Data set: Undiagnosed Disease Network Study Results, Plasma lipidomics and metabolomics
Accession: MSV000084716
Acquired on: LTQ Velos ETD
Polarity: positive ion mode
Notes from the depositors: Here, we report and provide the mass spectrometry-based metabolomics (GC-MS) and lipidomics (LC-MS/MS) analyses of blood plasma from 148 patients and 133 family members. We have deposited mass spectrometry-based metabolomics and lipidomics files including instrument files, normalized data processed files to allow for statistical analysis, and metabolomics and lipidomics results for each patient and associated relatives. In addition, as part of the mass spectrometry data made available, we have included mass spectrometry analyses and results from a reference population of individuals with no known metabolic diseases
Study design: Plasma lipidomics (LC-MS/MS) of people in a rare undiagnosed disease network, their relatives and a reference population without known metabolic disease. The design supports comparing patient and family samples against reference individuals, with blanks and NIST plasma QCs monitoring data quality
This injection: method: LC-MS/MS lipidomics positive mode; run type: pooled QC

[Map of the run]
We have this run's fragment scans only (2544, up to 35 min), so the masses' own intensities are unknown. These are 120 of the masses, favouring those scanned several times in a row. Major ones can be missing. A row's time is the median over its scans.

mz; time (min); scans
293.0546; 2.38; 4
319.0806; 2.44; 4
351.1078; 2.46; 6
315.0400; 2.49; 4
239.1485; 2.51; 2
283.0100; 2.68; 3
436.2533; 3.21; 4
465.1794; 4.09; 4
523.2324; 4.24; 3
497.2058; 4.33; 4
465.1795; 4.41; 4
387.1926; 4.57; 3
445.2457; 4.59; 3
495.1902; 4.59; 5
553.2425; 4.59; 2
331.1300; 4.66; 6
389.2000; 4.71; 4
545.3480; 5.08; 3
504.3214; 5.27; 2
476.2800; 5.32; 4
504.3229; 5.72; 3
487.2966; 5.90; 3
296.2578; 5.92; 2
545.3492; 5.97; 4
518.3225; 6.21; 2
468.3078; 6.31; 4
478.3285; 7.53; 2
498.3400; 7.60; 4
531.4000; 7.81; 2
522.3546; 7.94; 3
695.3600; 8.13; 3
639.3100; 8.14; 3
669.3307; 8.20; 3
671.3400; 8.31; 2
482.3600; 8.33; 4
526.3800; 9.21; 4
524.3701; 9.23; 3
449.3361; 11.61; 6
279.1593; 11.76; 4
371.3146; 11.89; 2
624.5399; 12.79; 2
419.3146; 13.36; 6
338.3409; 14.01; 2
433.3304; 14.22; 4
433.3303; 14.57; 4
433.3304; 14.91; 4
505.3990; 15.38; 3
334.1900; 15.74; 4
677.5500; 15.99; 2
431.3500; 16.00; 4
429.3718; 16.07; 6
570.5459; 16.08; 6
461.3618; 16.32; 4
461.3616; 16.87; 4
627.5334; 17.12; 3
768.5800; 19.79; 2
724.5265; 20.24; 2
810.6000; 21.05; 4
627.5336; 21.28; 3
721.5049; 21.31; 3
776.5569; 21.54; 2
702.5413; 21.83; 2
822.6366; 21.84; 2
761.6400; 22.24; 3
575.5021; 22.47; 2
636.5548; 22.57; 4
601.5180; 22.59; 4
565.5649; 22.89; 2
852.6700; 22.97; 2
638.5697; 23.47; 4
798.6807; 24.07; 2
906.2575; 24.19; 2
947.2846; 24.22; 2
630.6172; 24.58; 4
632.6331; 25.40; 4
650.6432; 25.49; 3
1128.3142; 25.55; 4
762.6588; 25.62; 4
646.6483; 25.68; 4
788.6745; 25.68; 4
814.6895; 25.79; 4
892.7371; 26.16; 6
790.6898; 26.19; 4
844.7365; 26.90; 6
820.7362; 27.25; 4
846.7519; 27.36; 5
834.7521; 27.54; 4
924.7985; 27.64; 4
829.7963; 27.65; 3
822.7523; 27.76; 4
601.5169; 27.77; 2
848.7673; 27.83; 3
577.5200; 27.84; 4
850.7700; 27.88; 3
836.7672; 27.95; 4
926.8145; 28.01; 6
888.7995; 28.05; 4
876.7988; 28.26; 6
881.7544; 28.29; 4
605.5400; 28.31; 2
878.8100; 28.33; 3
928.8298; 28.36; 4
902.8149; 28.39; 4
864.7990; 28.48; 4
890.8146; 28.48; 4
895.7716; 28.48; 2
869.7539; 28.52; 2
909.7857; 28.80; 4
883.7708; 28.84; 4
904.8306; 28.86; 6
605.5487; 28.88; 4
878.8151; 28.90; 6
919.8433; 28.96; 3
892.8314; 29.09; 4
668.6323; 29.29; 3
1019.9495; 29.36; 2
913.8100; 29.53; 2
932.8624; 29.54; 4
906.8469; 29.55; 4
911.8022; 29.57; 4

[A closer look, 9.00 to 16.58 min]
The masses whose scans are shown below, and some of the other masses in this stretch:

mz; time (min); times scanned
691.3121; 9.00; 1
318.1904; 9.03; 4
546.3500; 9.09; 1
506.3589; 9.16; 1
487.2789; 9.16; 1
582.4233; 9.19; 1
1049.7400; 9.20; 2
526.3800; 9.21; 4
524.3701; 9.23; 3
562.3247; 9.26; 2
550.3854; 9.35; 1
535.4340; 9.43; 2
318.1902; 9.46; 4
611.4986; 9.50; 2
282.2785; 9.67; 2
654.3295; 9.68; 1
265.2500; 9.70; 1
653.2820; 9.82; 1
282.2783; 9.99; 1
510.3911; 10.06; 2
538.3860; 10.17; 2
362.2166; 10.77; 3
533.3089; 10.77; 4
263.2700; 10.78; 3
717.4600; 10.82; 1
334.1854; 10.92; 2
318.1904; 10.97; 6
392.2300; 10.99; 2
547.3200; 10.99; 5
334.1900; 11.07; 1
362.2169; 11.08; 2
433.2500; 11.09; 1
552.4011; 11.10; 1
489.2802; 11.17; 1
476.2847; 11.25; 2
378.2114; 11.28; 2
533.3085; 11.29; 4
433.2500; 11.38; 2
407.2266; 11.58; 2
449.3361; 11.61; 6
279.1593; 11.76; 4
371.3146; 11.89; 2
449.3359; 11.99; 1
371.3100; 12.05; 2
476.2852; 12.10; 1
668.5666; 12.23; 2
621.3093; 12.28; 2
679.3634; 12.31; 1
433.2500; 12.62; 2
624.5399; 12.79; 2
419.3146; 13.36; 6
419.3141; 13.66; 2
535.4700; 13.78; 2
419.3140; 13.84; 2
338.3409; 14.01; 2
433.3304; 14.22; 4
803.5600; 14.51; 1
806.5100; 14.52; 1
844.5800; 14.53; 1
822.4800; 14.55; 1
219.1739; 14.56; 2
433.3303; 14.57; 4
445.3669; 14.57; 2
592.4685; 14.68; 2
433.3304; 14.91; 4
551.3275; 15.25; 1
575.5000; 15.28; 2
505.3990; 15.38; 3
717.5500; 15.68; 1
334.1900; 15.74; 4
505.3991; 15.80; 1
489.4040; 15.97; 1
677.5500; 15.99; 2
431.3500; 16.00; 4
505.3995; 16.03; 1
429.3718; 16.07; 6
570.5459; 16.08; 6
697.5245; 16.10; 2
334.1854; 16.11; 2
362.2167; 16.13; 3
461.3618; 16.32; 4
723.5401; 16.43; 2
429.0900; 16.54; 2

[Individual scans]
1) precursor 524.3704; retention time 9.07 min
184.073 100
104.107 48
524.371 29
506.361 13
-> Level 3: LPC 18:0 | C26H54NO7P | [M+H]+. Branching and the place of the chain on the backbone are not determined.

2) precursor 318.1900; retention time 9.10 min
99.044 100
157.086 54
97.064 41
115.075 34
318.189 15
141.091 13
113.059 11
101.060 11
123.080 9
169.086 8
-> Composition C15H28NO6+; not identified further.

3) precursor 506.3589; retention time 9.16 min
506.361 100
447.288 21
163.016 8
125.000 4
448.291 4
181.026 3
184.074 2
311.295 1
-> Lipid LPC O-18:2 (C26H52NO6P, [M+H]+), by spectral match. Class: ether lysophosphatidylcholine.

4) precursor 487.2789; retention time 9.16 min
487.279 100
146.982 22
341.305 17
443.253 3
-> Ion C23H45NaO7P+, likely [M+Na]+ of C23H45O7P; structure open. Class: Glycerophospholipids.
Structure candidates for C23H45O7P [M+Na]+, most likely first:
19% CCCCCCCCCCCCCCCCCC(=O)OCC(O)COP1(=O)OCCO1 (in silico)
81% something else

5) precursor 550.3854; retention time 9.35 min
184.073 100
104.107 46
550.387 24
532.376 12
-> Lipid: LPC 20:1 (C28H56NO7P, [M+H]+).

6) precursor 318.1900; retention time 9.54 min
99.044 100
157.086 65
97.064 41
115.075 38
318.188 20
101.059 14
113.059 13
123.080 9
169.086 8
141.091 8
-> Composition C15H28NO6+; not identified further.

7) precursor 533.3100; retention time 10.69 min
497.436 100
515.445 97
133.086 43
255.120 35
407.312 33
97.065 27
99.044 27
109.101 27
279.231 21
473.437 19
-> Tentative composition C30H45O8+. The call may need more than this one scan.

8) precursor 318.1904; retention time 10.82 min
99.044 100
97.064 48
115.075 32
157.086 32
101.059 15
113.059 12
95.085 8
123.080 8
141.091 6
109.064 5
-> Ion C15H28NO6+, likely [M+NH4]+ of C15H24O6; structure open.
Structure candidates for C15H24O6 [M+NH4]+, most likely first:
11% CC=COC1C(C2COC(C)(C)O2)OC2OC(C)(C)OC21
89% something else

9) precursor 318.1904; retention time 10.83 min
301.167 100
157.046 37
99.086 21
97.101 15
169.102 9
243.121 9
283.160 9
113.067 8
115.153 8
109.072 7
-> Composition C15H28NO6+; not identified further. A better scan would help confirm this.

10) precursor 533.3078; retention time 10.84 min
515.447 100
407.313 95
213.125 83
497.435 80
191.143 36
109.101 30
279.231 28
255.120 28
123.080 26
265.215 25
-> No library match. No formula scored well. Small ions: 123.080 C8H11O+, 109.101 C8H13+.

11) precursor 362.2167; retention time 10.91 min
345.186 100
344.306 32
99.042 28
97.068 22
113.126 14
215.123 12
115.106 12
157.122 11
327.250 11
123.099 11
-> Composition C17H32NO7+; not identified further. A better scan would help confirm this.

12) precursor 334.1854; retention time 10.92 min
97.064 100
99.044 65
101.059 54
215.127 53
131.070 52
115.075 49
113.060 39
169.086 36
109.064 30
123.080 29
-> Tentative composition C15H28NO7+. The call may need more than this one scan.

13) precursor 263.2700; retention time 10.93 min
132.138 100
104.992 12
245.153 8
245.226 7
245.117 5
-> Tentative composition C14H35N2O2+.

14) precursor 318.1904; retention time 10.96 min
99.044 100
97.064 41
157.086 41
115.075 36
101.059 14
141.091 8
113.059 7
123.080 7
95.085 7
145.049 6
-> Ion C15H28NO6+, likely [M+NH4]+ of C15H24O6; structure open.
Structure candidates for C15H24O6 [M+NH4]+, most likely first:
11% CC=COC1C(C2COC(C)(C)O2)OC2OC(C)(C)OC21
89% something else

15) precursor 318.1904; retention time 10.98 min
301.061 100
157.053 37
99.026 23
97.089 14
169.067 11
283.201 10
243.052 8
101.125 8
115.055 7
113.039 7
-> Composition C15H28NO6+; not identified further. A better scan would help confirm this. Much of the strong signal is not assigned to this ion.

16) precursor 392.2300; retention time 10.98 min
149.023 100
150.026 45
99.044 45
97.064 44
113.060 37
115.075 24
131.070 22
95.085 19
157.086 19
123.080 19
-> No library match. No formula scored well. Small ions: 157.086 C8H13O3+, 123.080 C8H11O+, 115.075 C6H11O2+, 113.060 C6H9O2+, 95.085 C7H11+.

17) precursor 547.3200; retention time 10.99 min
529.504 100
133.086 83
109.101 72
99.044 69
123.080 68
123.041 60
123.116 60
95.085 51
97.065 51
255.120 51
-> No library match. No formula scored well. Small ions: 133.086 C6H13O3+, 123.116 C9H15+, 123.080 C8H11O+, 109.101 C8H13+, 99.044 C5H7O2+. Possible markers: 133.086 (polyethylene glycol unit).

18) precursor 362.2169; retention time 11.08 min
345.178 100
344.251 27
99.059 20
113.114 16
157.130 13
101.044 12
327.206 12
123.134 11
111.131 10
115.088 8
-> Composition C17H32NO7+; not identified further. A better scan would help confirm this.

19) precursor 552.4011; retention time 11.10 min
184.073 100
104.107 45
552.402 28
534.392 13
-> Lipid: LPC 20:0 (C28H58NO7P, [M+H]+).

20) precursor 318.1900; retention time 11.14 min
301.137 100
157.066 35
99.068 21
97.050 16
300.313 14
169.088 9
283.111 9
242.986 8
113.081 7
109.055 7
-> Composition C15H28NO6+; not identified further. A better scan would help confirm this. Much of the strong signal is not assigned to this ion.

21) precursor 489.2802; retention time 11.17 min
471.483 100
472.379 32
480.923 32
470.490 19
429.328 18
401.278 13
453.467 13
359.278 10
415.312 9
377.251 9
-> Tentative composition C26H42NaO7+. A better scan would help confirm this. Much of the strong signal is not assigned to this ion.

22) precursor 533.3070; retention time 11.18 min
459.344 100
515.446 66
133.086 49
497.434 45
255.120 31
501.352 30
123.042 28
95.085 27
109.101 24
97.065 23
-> Tentative composition C28H46NaO8+. A better scan would help confirm this.

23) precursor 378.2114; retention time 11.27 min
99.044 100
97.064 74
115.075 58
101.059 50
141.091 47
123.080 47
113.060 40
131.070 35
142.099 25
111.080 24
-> Tentative composition C17H32NO8+. The call may need more than this one scan.

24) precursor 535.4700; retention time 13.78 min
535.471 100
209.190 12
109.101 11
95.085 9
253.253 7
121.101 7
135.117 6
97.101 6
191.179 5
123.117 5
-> Composition C34H63O4+; not identified further. Class: Glycerolipids.

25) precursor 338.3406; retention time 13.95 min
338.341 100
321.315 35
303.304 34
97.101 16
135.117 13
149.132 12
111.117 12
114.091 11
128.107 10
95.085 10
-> C22H43NO, seen as [M+H]+: FA 22:1 amide. Double-bond position and branching are not determined. Compound class: fatty acid amide.

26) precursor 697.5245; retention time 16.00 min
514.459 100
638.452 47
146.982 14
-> Lipid SM 32:1;O2 (C37H75N2O6P, [M+Na]+); chains and positions are not fixed.

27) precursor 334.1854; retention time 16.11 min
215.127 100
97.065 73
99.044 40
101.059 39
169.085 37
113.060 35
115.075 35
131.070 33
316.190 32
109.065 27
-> Tentative composition C15H28NO7+. The call may need more than this one scan.

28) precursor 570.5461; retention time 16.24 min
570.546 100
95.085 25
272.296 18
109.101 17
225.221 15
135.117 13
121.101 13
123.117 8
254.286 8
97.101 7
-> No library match. No formula scored well. Small ions: 135.117 C10H15+, 123.117 C9H15+, 121.101 C9H13+, 109.101 C8H13+, 95.085 C7H11+.

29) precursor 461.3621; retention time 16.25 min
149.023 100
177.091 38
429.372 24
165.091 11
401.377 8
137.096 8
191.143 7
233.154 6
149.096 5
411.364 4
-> Tentative composition C29H49O4+.

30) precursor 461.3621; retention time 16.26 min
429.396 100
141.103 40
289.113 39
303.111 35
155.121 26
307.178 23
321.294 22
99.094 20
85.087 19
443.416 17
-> Tentative composition C29H49O4+. A better scan would help confirm this. Much of the strong signal is not assigned to this ion.

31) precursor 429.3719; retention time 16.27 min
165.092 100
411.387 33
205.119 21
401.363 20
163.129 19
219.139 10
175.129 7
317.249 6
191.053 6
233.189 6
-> Tentative composition C29H49O2+.

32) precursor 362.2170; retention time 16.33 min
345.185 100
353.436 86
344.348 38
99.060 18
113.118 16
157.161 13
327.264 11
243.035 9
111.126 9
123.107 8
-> Composition C17H32NO7+; not identified further. A better scan would help confirm this.

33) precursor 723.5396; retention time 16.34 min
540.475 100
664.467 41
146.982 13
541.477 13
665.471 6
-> Lipid SM 34:2;O2 (C39H77N2O6P, [M+Na]+); chains and positions are not fixed.

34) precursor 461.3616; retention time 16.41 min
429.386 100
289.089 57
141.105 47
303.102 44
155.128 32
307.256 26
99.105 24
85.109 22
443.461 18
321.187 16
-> Tentative composition C29H49O4+. A better scan would help confirm this. Much of the strong signal is not assigned to this ion.

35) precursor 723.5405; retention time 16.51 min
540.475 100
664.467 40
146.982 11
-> A weak lead: SM 34:2;O2, C39H77N2O6P, [M+Na]+.

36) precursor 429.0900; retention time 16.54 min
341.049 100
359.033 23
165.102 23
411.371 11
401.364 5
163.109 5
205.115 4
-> Reads as siloxane background ion. A better scan would help confirm this.

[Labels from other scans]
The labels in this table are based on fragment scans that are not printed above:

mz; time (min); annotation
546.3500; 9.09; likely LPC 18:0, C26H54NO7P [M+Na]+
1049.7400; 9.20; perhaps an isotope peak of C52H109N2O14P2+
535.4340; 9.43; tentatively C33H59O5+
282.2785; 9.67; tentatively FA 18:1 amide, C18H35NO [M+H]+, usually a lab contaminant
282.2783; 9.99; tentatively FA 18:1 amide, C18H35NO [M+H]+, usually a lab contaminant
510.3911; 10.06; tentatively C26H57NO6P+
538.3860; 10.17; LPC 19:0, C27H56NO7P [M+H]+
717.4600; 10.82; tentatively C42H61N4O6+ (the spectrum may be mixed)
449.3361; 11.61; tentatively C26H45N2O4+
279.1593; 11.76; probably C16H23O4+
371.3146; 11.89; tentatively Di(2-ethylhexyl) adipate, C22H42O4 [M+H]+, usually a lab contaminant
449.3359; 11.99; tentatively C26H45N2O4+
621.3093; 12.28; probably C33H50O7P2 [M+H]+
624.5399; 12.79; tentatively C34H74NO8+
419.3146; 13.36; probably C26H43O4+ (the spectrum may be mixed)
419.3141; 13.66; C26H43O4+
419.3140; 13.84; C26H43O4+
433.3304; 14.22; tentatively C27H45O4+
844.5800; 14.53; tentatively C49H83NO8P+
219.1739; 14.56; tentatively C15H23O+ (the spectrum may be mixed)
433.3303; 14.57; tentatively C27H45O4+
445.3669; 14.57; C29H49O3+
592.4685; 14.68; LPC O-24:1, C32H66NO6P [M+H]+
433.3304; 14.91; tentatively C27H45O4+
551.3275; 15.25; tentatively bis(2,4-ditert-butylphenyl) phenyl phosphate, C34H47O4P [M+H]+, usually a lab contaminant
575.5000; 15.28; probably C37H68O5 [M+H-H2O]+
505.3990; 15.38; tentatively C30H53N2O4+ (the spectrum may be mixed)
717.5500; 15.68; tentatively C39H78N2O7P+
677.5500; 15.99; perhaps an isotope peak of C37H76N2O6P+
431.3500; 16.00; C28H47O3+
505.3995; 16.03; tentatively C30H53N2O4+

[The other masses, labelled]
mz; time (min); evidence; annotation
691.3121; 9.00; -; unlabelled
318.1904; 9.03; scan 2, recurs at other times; C15H28NO6+ (perhaps background, or a peak's tail)
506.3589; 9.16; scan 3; putatively LPC O-18:2, C26H52NO6P [M+H]+
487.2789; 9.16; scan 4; probably C23H45O7P [M+Na]+
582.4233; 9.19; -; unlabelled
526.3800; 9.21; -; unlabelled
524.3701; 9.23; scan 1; LPC 18:0, C26H54NO7P [M+H]+
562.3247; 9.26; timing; probably [M+K]+ of the molecule that gives 524.3701 (LPC 18:0)
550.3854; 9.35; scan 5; LPC 20:1, C28H56NO7P [M+H]+
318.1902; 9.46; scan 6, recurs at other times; C15H28NO6+ (perhaps background, or a peak's tail)
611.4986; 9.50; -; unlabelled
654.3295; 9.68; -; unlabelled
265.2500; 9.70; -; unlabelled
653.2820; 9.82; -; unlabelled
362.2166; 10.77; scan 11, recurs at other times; probably C17H32NO7+ (perhaps background, or a peak's tail)
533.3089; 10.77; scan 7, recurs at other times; tentatively C30H45O8+ (perhaps background, or a peak's tail)
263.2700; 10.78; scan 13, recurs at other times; tentatively C14H35N2O2+ (perhaps background, or a peak's tail)
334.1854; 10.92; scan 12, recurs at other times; tentatively C15H28NO7+ (perhaps background, or a peak's tail)
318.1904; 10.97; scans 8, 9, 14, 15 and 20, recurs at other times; probably C15H24O6 [M+NH4]+ (perhaps background, or a peak's tail)
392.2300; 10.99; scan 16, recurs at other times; unlabelled (perhaps background, or a peak's tail)
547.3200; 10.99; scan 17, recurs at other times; unlabelled (perhaps background, or a peak's tail)
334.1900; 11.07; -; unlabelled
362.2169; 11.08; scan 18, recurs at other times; probably C17H32NO7+ (perhaps background, or a peak's tail)
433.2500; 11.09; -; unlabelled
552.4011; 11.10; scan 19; LPC 20:0, C28H58NO7P [M+H]+
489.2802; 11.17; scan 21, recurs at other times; tentatively C26H42NaO7+ (the spectrum may be mixed) (perhaps background, or a peak's tail)
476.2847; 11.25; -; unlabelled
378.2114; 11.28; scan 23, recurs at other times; tentatively C17H32NO8+ (perhaps background, or a peak's tail)
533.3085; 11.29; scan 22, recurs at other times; tentatively C28H46NaO8+ (perhaps background, or a peak's tail)
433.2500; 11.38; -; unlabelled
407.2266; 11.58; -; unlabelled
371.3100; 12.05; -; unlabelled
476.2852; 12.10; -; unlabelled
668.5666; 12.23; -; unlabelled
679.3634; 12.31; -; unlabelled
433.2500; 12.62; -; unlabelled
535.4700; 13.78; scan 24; C34H63O4+
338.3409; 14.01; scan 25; putatively FA 22:1 amide, C22H43NO [M+H]+, usually a lab contaminant
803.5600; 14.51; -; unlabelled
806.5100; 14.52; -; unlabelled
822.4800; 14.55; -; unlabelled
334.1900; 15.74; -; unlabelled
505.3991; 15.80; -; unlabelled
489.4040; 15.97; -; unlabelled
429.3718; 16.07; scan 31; tentatively C29H49O2+
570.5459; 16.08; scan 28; unlabelled
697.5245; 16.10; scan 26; SM 32:1;O2, C37H75N2O6P [M+Na]+
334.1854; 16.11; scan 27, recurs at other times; tentatively C15H28NO7+ (perhaps background, or a peak's tail)
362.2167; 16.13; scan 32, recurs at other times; probably C17H32NO7+ (perhaps background, or a peak's tail)
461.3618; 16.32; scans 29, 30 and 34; tentatively C29H49O4+
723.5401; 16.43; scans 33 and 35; SM 34:2;O2, C39H77N2O6P [M+Na]+
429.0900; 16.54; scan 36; probably a siloxane background ion

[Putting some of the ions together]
- At 9.23 min, 2 masses probably come from one molecule, LPC 18:0 (C26H54NO7P): 524.3701 [M+H]+ and 562.3247 [M+K]+.